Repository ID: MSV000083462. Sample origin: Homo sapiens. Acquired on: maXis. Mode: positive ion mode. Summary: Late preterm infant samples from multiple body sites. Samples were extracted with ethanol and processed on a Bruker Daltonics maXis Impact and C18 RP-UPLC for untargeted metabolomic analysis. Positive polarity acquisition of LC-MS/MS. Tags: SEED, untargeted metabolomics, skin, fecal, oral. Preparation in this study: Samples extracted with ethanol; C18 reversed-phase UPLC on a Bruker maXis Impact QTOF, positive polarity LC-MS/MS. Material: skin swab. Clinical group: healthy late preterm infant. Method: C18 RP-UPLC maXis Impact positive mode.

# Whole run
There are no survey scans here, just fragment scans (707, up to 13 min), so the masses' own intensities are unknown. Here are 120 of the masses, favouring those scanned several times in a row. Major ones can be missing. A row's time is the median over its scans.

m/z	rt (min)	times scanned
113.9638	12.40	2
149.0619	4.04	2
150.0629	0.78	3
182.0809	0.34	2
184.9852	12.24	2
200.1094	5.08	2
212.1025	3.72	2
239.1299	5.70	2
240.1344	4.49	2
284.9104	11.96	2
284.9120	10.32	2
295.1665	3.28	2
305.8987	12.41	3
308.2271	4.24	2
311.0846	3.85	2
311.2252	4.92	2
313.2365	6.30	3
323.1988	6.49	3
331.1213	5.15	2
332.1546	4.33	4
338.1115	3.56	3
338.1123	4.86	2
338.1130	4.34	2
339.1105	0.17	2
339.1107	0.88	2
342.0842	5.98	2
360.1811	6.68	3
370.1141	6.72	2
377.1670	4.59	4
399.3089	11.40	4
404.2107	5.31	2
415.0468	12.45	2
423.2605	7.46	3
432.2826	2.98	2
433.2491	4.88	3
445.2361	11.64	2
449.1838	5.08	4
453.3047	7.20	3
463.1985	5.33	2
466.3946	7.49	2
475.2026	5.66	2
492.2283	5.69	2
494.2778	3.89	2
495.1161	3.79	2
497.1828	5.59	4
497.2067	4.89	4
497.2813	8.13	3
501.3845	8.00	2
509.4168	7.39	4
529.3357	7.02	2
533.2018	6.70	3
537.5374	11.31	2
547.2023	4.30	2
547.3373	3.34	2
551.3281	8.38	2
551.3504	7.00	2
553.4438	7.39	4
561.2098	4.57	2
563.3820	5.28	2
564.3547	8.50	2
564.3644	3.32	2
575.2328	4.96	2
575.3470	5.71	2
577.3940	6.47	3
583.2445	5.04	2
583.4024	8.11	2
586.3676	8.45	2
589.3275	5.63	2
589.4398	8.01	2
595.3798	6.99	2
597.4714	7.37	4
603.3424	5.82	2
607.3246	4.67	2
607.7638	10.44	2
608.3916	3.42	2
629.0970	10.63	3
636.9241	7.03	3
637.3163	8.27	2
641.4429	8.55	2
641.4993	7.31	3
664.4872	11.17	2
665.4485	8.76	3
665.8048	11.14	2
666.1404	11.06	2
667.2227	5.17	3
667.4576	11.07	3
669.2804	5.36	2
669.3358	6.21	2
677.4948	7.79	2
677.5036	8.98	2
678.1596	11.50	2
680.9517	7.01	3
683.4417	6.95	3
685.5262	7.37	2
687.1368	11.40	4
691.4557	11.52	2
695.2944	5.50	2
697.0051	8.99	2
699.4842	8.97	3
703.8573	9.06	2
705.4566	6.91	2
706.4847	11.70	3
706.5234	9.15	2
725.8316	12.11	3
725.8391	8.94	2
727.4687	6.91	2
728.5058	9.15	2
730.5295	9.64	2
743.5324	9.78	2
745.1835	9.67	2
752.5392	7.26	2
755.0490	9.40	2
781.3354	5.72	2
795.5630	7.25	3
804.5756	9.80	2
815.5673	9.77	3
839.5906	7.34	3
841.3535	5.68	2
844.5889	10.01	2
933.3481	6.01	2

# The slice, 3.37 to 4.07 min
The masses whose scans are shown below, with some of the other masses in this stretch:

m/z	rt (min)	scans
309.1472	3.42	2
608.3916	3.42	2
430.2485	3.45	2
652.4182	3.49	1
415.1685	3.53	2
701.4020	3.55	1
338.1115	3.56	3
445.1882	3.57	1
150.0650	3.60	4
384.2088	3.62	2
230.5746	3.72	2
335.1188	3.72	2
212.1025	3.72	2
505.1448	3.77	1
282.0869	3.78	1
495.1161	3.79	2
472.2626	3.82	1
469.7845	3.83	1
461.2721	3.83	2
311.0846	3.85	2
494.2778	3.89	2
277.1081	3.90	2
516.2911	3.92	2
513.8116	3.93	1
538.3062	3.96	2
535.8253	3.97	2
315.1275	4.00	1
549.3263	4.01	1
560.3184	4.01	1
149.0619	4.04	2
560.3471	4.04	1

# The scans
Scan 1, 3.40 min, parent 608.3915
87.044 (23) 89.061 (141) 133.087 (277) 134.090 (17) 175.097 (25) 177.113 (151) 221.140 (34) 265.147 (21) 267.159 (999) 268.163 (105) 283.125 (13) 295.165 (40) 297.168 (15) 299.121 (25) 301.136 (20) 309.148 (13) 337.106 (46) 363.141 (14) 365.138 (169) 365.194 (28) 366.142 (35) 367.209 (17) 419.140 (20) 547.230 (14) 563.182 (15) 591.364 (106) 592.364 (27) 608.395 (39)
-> [M+NH4]+ of C26H54O14; best candidate, uncertain: HO-PEG13-OH, OCCOCCOCCOCCOCCOCCOCCOCCOCCOCCOCCOCCOCCO. Class: Organooxygen compounds.
Candidates for C26H54O14 [M+NH4]+, with the chance of each: HO-PEG13-OH, OCCOCCOCCOCCOCCOCCOCCOCCOCCOCCOCCOCCOCCO, p=68% | other, p=32%
Assigned peaks: 591.364 = C26H55O14+ loss of NH3 | 267.159 = C15H23O4+ | 177.113 = C8H17O4+ | 133.087 = C6H13O3+ | 89.061 = C4H9O2+

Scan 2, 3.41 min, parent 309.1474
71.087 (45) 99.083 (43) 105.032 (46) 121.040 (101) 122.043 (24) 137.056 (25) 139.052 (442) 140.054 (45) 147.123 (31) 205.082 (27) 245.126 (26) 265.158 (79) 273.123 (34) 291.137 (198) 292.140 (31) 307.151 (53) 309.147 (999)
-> Ion C15H21N2O5+, likely [M+H]+ of C15H20N2O5; structure open.
Assigned peaks: 309.147 = C15H21N2O5+ precursor | 291.137 = C15H19N2O4+ loss of H2O | 273.123 = C15H17N2O3+ loss of 2 H2O | 265.158 = C14H21N2O3+ loss of CO2 | 205.082 = C7H13N2O5+ | 139.052 = C6H7N2O2+ | 137.056 = C3H9N2O4+ | 121.040 = C6H5N2O+ | 105.032 = C7H5O+ | 71.087 = C5H11+

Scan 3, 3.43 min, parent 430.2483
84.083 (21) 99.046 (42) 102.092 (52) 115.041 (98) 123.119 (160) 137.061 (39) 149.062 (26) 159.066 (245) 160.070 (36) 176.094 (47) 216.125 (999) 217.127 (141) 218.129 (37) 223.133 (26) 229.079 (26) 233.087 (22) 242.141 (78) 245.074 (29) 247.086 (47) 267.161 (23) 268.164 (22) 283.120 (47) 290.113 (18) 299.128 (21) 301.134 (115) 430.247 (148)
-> Likely COC(=O)CCC(=O)OCCN1C(C)(C)CC(OC(=O)CCC(=O)OC)CC1(C)C (C21H35NO8, [M+H]+). Class: Carboxylic acids and derivatives.
Candidates for C21H35NO8 [M+H]+, with the chance of each: COC(=O)CCC(=O)OCCN1C(C)(C)CC(OC(=O)CCC(=O)OC)CC1(C)C, p=77% | other, p=23%
Assigned peaks: 430.247 = C21H36NO8+ precursor | 283.120 = C14H19O6+ | 242.141 = C12H20NO4+ | 216.125 = C10H18NO4+ | 176.094 = C7H14NO4+ | 159.066 = C7H11O4+ (piece *CCOC(=O)CCC(=O)OC) | 123.119 = C9H15+ | 115.041 = C5H7O3+ (piece *C(=O)CCC(=O)OC) | 102.092 = C5H12NO+ | 99.046 = C5H7O2+

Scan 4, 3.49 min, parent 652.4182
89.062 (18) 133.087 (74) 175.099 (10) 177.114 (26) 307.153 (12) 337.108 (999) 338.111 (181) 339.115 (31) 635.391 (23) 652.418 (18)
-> Tentative composition C28H62NO15+.

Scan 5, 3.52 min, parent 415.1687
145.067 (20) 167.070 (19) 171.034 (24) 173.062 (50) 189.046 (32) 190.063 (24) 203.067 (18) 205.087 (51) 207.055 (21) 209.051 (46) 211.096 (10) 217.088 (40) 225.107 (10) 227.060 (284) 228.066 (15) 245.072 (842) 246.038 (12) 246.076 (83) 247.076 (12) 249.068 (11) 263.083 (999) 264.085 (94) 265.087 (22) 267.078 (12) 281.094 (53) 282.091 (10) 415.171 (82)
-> Candidate ion formulas, none certain: C22H27N2O4S+ 0.49.

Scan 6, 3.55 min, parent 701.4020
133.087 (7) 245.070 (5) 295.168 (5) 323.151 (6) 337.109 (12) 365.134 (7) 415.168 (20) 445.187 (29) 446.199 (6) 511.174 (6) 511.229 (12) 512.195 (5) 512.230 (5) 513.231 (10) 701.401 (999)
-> Tentative composition C30H62NaO16+. This ion alone may not settle the call.

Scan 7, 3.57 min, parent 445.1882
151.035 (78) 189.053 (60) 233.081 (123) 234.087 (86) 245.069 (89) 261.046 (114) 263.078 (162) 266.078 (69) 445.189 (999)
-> Tentative composition C22H30NaO8+. This ion alone may not settle the call.
Assigned peaks: 445.189 = C22H30NaO8+ precursor | 263.078 = C10H15O8+ | 151.035 = C6H8NaO3+

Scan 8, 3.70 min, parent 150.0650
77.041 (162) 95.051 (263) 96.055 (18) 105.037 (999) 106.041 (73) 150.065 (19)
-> Tentative composition C7H8N3O+. A better scan would help confirm this. Much of the strong signal is not assigned to this ion.

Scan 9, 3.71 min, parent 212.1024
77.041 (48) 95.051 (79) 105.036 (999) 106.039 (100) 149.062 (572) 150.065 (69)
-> Tentative composition C11H15O4+. The selected precursor is its M+1 isotope peak.

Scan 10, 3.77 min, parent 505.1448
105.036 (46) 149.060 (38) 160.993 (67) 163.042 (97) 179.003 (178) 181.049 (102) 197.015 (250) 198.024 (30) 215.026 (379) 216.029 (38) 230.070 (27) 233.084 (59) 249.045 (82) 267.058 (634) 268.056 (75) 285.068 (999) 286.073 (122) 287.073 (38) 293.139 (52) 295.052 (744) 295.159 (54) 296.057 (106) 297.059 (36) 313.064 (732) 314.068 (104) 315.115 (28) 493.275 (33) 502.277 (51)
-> Reads as iron adduct ion (FeC17H34N2O10Na+).

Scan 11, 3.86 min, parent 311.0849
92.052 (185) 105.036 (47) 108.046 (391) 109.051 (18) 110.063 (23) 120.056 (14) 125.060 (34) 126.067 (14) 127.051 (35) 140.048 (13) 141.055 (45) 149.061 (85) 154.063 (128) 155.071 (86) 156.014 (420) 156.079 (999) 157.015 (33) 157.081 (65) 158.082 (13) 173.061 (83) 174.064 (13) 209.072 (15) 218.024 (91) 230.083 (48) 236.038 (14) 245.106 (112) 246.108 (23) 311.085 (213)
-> [M+H]+ of C12H14N4O4S; a weak lead is Sulfadimethoxine, COc1cc(NS(=O)(=O)c2ccc(N)cc2)nc(OC)n1 or something close to it. A better scan would help confirm this.
Candidates for C12H14N4O4S [M+H]+, with the chance of each: Sulfadimethoxine, COc1cc(NS(=O)(=O)c2ccc(N)cc2)nc(OC)n1, p=20% | Sulfadoxine, COc1ncnc(NS(=O)(=O)c2ccc(N)cc2)c1OC, p=6% | other, p=74%
Assigned peaks: 245.106 = C12H13N4O2+ loss of H2O2S | 218.024 = C6H8N3O4S+ loss of C6H7N | 155.071 = C8H11O3+ | 149.061 = C9H9O2+ | 141.055 = C7H9O3+ | 105.036 = C4H9OS+ | 92.052 = C3H10NS+

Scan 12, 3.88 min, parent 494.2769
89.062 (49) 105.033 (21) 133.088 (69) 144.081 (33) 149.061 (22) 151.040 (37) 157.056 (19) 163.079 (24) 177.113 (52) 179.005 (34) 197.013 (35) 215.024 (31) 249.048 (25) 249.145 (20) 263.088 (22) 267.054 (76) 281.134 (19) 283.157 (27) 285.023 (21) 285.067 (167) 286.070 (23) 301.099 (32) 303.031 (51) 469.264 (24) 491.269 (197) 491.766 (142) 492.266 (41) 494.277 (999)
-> Tentative composition C24H41NNaO8+. This ion alone may not settle the call.

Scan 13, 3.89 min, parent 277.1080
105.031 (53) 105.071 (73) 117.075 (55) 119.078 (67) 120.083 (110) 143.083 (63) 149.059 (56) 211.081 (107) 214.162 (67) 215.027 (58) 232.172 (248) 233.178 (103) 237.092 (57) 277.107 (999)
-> Tentative composition C13H18NaO5+. A better scan would help confirm this.

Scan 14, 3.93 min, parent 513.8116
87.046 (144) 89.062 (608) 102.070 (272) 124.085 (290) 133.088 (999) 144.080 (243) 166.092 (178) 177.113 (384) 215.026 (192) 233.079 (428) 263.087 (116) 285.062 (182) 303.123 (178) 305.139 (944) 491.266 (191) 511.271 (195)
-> Small ions: 89.062 C4H9O2+, 87.046 C4H7O2+.

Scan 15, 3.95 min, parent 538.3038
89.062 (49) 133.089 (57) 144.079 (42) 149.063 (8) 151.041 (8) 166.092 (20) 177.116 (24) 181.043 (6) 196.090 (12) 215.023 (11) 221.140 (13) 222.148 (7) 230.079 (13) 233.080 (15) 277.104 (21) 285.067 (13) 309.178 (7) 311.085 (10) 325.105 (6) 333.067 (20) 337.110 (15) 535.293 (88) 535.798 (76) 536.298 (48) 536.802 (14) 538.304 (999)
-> Tentative composition C26H45NNaO9+. This ion alone may not settle the call.

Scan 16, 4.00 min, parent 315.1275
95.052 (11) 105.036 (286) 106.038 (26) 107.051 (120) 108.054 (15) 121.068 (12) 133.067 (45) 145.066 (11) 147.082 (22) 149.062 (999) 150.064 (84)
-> Likely Diethylene glycol dibenzoate, O=C(OCCOCCOC(=O)c1ccccc1)c1ccccc1 or a close isomer (C18H18O5, [M+H]+).
Candidates for C18H18O5 [M+H]+, with the chance of each: Diethylene glycol dibenzoate, O=C(OCCOCCOC(=O)c1ccccc1)c1ccccc1, p=48% | other, p=52%
Assigned peaks: 149.062 = C9H9O2+ | 133.067 = C9H9O+

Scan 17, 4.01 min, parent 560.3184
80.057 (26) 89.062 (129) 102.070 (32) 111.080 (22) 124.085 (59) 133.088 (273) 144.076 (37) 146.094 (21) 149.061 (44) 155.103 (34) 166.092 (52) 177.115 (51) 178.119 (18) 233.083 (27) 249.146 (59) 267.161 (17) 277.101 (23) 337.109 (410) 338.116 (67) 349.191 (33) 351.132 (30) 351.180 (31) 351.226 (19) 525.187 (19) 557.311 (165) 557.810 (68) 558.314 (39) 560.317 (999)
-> Tentative composition C26H46N3O10+. This ion alone may not settle the call.
Assigned peaks: 351.132 = C14H23O10+ | 267.161 = C15H23O4+ | 249.146 = C10H21N2O5+ | 233.083 = C13H13O4+ | 149.061 = C9H9O2+ | 144.076 = C5H10N3O2+ | 111.080 = C7H11O+

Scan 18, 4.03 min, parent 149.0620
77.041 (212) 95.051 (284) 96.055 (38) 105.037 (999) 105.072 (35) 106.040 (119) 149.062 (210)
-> Candidate ion formulas, none certain: C6H13O2S+ 0.42. Small ions: 95.051 C6H7O+.

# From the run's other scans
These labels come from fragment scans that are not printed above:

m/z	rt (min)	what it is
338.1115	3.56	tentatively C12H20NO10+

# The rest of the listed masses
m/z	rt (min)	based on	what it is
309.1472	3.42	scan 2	probably C15H20N2O5 [M+H]+
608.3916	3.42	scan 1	tentatively HO-PEG13-OH, C26H54O14 [M+NH4]+, usually a lab contaminant
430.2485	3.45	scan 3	likely COC(=O)CCC(=O)OCCN1C(C)(C)CC(OC(=O)CCC(=O)OC)CC1(C)C, C21H35NO8 [M+H]+, usually a lab contaminant
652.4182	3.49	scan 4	tentatively C28H62NO15+
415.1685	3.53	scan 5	not assigned
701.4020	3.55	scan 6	tentatively C30H62NaO16+
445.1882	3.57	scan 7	tentatively C22H30NaO8+
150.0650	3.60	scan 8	tentatively C7H8N3O+ (the spectrum may be mixed)
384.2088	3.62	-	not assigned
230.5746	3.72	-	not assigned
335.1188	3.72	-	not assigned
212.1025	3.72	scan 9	perhaps an isotope peak of C11H15O4+
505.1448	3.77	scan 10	probably an iron adduct ion
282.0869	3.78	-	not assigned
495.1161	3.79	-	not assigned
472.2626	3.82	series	likely a PEG-type polymer or detergent, one of a series with steps of C2H4O
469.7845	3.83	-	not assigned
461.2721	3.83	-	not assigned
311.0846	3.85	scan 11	tentatively Sulfadimethoxine or an isomer, C12H14N4O4S [M+H]+, often an added standard
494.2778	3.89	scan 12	tentatively C24H41NNaO8+, in a PEG-type series, so probably a contaminant
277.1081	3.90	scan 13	tentatively C13H18NaO5+
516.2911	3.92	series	likely a PEG-type polymer or detergent, one of a series with steps of C2H4O
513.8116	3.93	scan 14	not assigned
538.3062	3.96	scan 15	tentatively C26H45NNaO9+, in a PEG-type series, so probably a contaminant
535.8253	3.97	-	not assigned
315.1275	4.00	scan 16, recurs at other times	likely Diethylene glycol dibenzoate or an isomer, C18H18O5 [M+H]+, usually a lab contaminant (perhaps background, or a peak's tail)
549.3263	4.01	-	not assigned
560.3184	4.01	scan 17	tentatively C26H46N3O10+
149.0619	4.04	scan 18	not assigned
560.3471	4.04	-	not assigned